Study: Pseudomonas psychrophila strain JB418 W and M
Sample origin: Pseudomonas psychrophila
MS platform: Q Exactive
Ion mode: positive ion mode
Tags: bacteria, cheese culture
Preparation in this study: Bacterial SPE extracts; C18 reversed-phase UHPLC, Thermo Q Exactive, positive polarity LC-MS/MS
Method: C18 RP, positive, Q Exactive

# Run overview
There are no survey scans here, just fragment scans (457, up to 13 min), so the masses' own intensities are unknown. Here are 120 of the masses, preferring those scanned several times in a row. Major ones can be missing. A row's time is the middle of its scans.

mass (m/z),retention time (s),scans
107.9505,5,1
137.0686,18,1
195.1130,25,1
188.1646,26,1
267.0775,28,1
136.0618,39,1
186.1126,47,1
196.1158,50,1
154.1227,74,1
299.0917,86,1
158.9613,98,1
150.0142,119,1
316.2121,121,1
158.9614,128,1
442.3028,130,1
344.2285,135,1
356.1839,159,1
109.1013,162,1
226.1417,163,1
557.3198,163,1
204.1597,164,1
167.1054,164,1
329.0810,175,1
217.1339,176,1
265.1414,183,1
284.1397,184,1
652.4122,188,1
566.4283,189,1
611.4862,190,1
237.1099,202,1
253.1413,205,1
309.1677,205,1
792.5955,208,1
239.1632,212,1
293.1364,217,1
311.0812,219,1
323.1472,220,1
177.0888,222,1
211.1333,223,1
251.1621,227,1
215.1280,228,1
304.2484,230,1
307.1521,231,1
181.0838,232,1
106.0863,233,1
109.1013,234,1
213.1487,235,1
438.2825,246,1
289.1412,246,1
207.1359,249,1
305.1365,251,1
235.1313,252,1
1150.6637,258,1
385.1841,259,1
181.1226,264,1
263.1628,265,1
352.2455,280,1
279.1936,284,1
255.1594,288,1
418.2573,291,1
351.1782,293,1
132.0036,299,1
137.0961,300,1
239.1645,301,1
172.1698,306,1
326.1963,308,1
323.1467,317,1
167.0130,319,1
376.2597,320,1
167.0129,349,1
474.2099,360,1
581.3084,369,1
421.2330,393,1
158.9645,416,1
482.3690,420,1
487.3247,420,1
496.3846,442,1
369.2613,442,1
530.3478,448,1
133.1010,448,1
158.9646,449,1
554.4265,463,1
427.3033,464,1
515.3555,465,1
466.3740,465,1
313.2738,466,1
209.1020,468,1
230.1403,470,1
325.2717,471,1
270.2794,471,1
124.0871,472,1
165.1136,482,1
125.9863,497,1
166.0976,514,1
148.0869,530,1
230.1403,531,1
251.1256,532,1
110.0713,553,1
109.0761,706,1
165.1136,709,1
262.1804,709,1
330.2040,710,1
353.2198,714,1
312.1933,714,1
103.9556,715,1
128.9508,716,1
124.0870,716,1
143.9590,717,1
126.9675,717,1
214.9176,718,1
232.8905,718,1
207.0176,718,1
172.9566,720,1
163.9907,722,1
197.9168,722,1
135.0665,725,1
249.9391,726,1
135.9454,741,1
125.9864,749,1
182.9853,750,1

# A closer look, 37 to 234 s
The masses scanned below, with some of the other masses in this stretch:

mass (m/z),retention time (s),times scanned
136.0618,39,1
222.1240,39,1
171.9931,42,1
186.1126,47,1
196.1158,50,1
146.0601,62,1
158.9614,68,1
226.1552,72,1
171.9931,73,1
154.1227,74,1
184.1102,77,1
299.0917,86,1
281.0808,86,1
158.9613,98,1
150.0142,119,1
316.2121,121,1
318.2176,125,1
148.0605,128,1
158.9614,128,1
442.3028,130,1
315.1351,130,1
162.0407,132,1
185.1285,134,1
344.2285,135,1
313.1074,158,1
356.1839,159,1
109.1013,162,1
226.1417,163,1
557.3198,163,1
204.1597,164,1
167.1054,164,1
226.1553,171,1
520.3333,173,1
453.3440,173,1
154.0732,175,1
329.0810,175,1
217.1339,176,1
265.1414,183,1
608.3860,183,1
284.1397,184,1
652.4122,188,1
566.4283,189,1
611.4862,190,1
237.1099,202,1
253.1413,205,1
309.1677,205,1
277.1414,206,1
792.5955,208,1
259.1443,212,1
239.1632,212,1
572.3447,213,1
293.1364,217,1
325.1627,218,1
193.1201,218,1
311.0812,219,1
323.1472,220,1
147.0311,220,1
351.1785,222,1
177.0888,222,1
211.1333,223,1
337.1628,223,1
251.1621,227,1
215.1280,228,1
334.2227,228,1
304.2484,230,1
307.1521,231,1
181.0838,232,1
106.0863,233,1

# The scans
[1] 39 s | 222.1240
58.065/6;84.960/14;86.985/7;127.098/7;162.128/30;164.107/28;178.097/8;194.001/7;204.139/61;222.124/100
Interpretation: Best ion formula, uncertain: C11H16N3O2+. A better scan would help confirm this.

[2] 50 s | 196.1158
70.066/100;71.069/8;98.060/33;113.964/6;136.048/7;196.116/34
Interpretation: Tentatively O=C1C2CCCN2C(=O)C2CCCN12 or a related isomer (C10H14N2O2, [M+H]+). What was isolated is the M+1 isotope of that ion. Estimated probability 0.56.

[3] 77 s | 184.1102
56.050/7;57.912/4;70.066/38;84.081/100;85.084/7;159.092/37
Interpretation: By mass alone: 84.081 C5H10N+, 70.066 C4H8N+.

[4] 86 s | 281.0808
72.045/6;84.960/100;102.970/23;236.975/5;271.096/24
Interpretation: Reads as calcium adduct ion (CaC11H17N2O4+). Estimated probability 0.61.

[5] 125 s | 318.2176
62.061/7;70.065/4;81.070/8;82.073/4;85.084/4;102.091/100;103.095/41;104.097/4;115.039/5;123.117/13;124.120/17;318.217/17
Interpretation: By mass alone: 123.117 C9H15+, 102.091 C5H12NO+, 81.070 C6H9+, 62.061 C2H8NO+.

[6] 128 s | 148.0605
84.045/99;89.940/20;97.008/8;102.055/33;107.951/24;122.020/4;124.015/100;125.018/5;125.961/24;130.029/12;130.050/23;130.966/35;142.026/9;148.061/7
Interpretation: The ion is C5H10NO4+. Much of the strong signal is not assigned to this ion.

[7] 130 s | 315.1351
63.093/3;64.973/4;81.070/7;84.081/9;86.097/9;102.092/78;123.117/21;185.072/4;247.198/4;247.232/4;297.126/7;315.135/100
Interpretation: Best ion formula, uncertain: C17H19N2O4+. May be an in-source fragment. Estimated probability 0.53.
Peaks:
  m/z 315.135 precursor
  m/z 185.072 C11H9N2O+ (C6H10O3 lost)
  m/z 123.117 C9H15+ (C8H4N2O4 lost)
  m/z 102.092 C5H12NO+
  m/z 86.097 C5H12N+
  m/z 84.081 C5H10N+
  m/z 81.070 C6H9+

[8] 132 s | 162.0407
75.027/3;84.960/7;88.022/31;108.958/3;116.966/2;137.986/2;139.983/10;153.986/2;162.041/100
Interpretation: The ion is C6H12NS2+. A better scan would help confirm this. Estimated probability 0.91.
Peaks:
  m/z 162.041 precursor
  m/z 88.022 C3H6NS+ (C3H6S lost)
  m/z 75.027 C3H7S+ (C3H5NS lost)

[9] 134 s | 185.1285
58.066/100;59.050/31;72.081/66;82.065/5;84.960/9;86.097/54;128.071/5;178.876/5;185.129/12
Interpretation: Ion C9H17N2O2+, likely [M+H]+ of C9H16N2O2; structure open. Estimated probability 0.72.
Possible structures for C9H16N2O2 [M+H]+ (probability):
  3,3-dimethyl-6-propan-2-ylpiperazine-2,5-dione, CC(C)C1NC(=O)C(C)(C)NC1=O 17%
  not listed 83%
Peaks:
  m/z 185.129 precursor
  m/z 128.071 C6H10NO2+ (C3H7N lost)
  m/z 86.097 C5H12N+ (C4H5NO2 lost)
  m/z 82.065 C5H8N+ (C4H9NO2 lost)
  m/z 72.081 C4H10N+ (C5H7NO2 lost)
  m/z 59.050 C3H7O+ (C6H10N2O lost)
  m/z 58.066 C3H8N+ (C6H9NO2 lost)

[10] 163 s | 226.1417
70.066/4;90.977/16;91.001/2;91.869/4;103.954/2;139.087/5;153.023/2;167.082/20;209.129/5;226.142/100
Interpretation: The ion is C10H21NNaO3+. Another ion of the same compound would help confirm this.

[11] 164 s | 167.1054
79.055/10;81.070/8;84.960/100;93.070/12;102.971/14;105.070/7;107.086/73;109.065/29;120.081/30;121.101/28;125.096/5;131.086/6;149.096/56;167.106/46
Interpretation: By mass alone: 149.096 C10H13O+, 125.096 C8H13O+, 121.101 C9H13+, 120.081 C8H10N+, 109.065 C7H9O+, 107.086 C8H11+, 105.070 C8H9+, 93.070 C7H9+, 81.070 C6H9+, 79.055 C6H7+.

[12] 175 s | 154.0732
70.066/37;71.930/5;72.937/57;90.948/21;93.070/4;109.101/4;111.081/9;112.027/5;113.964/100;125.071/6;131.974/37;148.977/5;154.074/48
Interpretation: By mass alone: 125.071 C6H9N2O+.

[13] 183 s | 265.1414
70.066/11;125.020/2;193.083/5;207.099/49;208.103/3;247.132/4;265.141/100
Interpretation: By mass alone: 70.066 C4H8N+.

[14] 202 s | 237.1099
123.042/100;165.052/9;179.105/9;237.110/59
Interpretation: Ion C11H18NaO4+, likely [M+Na]+ of C11H18O4; structure open. Estimated probability 0.71.
Peaks:
  m/z 237.110 precursor
  m/z 179.105 C9H16NaO2+ (C2H2O2 lost)
  m/z 165.052 C7H10NaO3+ (C4H8O lost)
  m/z 123.042 C5H8NaO2+ (C6H10O2 lost)

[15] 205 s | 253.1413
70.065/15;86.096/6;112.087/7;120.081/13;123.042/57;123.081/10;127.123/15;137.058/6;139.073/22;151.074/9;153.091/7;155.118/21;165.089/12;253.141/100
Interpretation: By mass alone: 127.123 C7H15N2+, 120.081 C8H10N+, 112.087 C5H10N3+, 86.096 C5H12N+, 70.065 C4H8N+.

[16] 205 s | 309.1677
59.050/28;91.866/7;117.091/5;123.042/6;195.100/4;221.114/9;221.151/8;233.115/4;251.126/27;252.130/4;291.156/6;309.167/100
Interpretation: Best ion formula, uncertain: C15H26NaO5+. Estimated probability 0.74.
Peaks:
  m/z 309.167 precursor
  m/z 291.156 C15H24NaO4+ (H2O lost)
  m/z 251.126 C12H20NaO4+ (C3H6O lost)
  m/z 233.115 C12H18NaO3+ (C3H8O2 lost)
  m/z 221.151 C12H22NaO2+ (C3H4O3 lost)
  m/z 221.114 C11H18NaO3+ (C4H8O2 lost)
  m/z 195.100 C9H16NaO3+ (C6H10O2 lost)
  m/z 123.042 C5H8NaO2+ (C10H18O3 lost)
  m/z 117.091 C6H13O2+ (C9H13NaO3 lost)
  m/z 59.050 C3H7O+

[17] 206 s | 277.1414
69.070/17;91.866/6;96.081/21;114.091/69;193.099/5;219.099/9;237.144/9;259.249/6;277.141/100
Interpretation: Best ion formula, uncertain: C14H22NaO4+. Another ion of the same compound would help confirm this.

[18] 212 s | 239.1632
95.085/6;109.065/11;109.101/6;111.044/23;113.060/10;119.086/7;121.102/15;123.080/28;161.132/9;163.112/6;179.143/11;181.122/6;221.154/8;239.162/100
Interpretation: Neutral losses: C2H4O2 to 179.143. By mass alone: 163.112 C11H15O+, 123.080 C8H11O+, 121.102 C9H13+, 119.086 C9H11+, 113.060 C6H9O2+, 111.044 C6H7O2+, 109.101 C8H13+, 109.065 C7H9O+, 95.085 C7H11+.

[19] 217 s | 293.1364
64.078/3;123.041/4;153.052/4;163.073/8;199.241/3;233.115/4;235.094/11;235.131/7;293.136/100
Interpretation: Best ion formula, uncertain: C14H22NaO5+. Estimated probability 0.79.
Peaks:
  m/z 293.136 precursor
  m/z 235.131 C12H20NaO3+ (C2H2O2 lost)
  m/z 235.094 C11H16NaO4+ (C3H6O lost)
  m/z 233.115 C12H18NaO3+ (C2H4O2 lost)
  m/z 163.073 C8H12NaO2+ (C6H10O3 lost)
  m/z 153.052 C6H10NaO3+ (C8H12O2 lost)
  m/z 123.041 C5H8NaO2+ (C9H14O3 lost)

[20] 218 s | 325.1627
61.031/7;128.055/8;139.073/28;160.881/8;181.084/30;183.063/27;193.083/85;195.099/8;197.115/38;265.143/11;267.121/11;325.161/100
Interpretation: Best ion formula, uncertain: C15H26NaO6+. Estimated probability 0.79.
Peaks:
  m/z 325.161 precursor
  m/z 267.121 C12H20NaO5+ (C3H6O lost)
  m/z 265.143 C15H21O4+
  m/z 197.115 C9H18NaO3+ (C6H8O3 lost)
  m/z 195.099 C9H16NaO3+ (C6H10O3 lost)
  m/z 193.083 C9H14NaO3+ (C6H12O3 lost)
  m/z 183.063 C7H12NaO4+ (C8H14O2 lost)
  m/z 181.084 C8H14NaO3+ (C7H12O3 lost)
  m/z 139.073 C6H12NaO2+ (C9H14O4 lost)

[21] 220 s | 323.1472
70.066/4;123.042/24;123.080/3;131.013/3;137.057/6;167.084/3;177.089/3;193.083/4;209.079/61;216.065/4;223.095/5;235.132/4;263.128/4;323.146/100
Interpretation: Ion C15H24NaO6+, likely [M+Na]+ of C15H24O6; structure open. Estimated probability 0.80.
Peaks:
  m/z 323.146 precursor
  m/z 263.128 C15H19O4+
  m/z 235.132 C14H19O3+
  m/z 223.095 C10H16NaO4+ (C5H8O2 lost)
  m/z 209.079 C9H14NaO4+ (C6H10O2 lost)
  m/z 193.083 C9H14NaO3+ (C6H10O3 lost)
  m/z 177.089 C9H14NaO2+ (C6H10O4 lost)
  m/z 137.057 C6H10NaO2+ (C9H14O4 lost)
  m/z 123.080 C8H11O+
  m/z 123.042 C5H8NaO2+

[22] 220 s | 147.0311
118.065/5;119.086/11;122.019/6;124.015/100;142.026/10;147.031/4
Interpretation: Unassigned.

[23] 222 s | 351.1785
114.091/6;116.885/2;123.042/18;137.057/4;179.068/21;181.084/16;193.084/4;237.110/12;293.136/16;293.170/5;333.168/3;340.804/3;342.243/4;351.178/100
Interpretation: Best ion formula, uncertain: C17H28NaO6+. Estimated probability 0.89.
Possible structures for C17H28O6 [M+Na]+ (probability):
  CCCCCCCCCCC(C(=O)O)C1(C(=O)O)CCC(=O)O1 13%
  not listed 87%
Peaks:
  m/z 351.178 precursor
  m/z 333.168 C17H26NaO5+ (H2O lost)
  m/z 293.136 C14H22NaO5+ (C3H6O lost)
  m/z 237.110 C11H18NaO4+ (C6H10O2 lost)
  m/z 193.084 C9H14NaO3+ (C8H14O3 lost)
  m/z 181.084 C8H14NaO3+ (C9H14O3 lost)
  m/z 179.068 C8H12NaO3+ (C9H16O3 lost)
  m/z 137.057 C6H10NaO2+
  m/z 123.042 C5H8NaO2+

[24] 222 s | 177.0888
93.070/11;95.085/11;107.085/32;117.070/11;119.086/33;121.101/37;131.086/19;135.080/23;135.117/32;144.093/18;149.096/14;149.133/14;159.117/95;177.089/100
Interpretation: Best ion formula, uncertain: C9H14NaO2+. May be an in-source fragment.

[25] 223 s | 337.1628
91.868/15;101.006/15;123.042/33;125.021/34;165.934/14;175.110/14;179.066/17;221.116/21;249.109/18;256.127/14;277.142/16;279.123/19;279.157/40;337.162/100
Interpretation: Best ion formula, uncertain: C16H26NaO6+. Estimated probability 0.55.
Peaks:
  m/z 337.162 precursor
  m/z 279.157 C14H24NaO4+ (C2H2O2 lost)
  m/z 277.142 C14H22NaO4+ (C2H4O2 lost)
  m/z 249.109 C12H18NaO4+ (C4H8O2 lost)
  m/z 175.110 C10H16NaO+ (C6H10O5 lost)
  m/z 125.021 C4H6NaO3+
  m/z 123.042 C5H8NaO2+

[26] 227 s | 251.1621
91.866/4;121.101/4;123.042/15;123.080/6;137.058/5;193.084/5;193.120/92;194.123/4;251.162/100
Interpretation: Formula candidates: C13H24NaO3+ 0.15.

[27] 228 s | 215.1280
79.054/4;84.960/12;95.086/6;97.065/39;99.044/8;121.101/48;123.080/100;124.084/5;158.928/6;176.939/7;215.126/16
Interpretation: Ion C11H19O4+, likely [M+H]+ of C11H18O4; structure open. Estimated probability 0.88.
Peaks:
  m/z 215.126 precursor
  m/z 123.080 C8H11O+ (C3H8O3 lost)
  m/z 121.101 C9H13+ (C2H6O4 lost)
  m/z 99.044 C5H7O2+ (C6H12O2 lost)
  m/z 97.065 C6H9O+ (C5H10O3 lost)
  m/z 95.086 C7H11+ (C4H8O4 lost)
  m/z 79.054 C6H7+ (C5H12O4 lost)

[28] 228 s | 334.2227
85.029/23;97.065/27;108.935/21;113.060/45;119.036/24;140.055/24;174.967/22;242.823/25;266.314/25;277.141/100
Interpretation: By mass alone: 113.060 C6H9O2+, 97.065 C6H9O+, 85.029 C4H5O2+.

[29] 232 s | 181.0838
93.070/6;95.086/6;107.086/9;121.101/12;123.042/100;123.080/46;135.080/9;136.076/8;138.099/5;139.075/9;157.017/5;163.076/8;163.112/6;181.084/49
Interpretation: Best ion formula, uncertain: C8H14NaO3+. This spectrum alone may not be enough to confirm it. Estimated probability 0.72.
Peaks:
  m/z 181.084 precursor
  m/z 139.075 C8H11O2+
  m/z 123.080 C8H11O+
  m/z 123.042 C5H8NaO2+ (C3H6O lost)
  m/z 107.086 C8H11+
  m/z 95.086 C7H11+ (CH3NaO3 lost)
  m/z 93.070 C7H9+

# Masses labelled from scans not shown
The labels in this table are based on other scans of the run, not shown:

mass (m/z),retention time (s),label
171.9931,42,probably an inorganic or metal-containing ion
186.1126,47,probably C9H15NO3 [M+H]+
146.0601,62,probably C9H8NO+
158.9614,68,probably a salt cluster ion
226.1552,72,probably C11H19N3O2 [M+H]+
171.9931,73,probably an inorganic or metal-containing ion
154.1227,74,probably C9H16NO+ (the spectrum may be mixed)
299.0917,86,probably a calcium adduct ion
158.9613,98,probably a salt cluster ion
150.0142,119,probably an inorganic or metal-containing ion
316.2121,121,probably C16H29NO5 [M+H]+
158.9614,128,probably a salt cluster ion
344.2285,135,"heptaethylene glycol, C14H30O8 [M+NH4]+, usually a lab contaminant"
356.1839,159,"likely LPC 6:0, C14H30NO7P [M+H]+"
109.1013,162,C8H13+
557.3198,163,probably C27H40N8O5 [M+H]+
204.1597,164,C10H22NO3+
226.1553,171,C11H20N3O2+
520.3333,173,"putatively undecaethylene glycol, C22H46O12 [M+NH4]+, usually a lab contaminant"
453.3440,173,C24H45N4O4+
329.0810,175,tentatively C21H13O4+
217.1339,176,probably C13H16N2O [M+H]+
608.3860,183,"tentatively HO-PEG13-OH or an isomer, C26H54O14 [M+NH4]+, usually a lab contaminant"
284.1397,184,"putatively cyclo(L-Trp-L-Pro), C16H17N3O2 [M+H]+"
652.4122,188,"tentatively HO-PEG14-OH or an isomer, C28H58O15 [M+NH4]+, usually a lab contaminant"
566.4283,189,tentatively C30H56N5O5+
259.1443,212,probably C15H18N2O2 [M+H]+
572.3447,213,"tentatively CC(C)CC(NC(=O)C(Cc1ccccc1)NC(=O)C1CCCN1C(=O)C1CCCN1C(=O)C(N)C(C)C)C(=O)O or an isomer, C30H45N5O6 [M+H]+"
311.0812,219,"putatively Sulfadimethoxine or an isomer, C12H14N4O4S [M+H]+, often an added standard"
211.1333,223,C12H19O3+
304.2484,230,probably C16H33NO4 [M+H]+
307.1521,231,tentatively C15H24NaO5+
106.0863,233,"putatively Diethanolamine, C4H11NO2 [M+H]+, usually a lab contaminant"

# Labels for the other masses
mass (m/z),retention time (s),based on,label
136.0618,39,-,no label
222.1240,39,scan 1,tentatively C11H16N3O2+
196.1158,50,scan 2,perhaps an isotope peak of C10H15N2O2+
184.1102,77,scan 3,no label
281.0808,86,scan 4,probably a calcium adduct ion
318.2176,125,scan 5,no label
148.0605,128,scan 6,probably C5H10NO4+ (the spectrum may be mixed)
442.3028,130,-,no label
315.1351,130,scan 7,tentatively C17H19N2O4+
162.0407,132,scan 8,probably C6H12NS2+
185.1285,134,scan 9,probably C9H16N2O2 [M+H]+
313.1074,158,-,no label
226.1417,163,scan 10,probably C10H21NNaO3+
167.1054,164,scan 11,no label
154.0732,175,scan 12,no label
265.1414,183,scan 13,no label
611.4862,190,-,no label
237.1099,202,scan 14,probably C11H18O4 [M+Na]+
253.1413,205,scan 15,no label
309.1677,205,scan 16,tentatively C15H26NaO5+
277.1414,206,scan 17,tentatively C14H22NaO4+
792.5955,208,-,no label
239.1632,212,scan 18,no label
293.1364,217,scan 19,tentatively C14H22NaO5+
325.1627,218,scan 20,tentatively C15H26NaO6+
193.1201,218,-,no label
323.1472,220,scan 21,probably C15H24O6 [M+Na]+
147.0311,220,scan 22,no label
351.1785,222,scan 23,tentatively C17H28NaO6+
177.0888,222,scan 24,tentatively C9H14NaO2+
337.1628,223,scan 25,tentatively C16H26NaO6+
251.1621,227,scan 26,no label
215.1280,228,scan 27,probably C11H18O4 [M+H]+
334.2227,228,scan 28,no label
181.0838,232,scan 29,tentatively C8H14NaO3+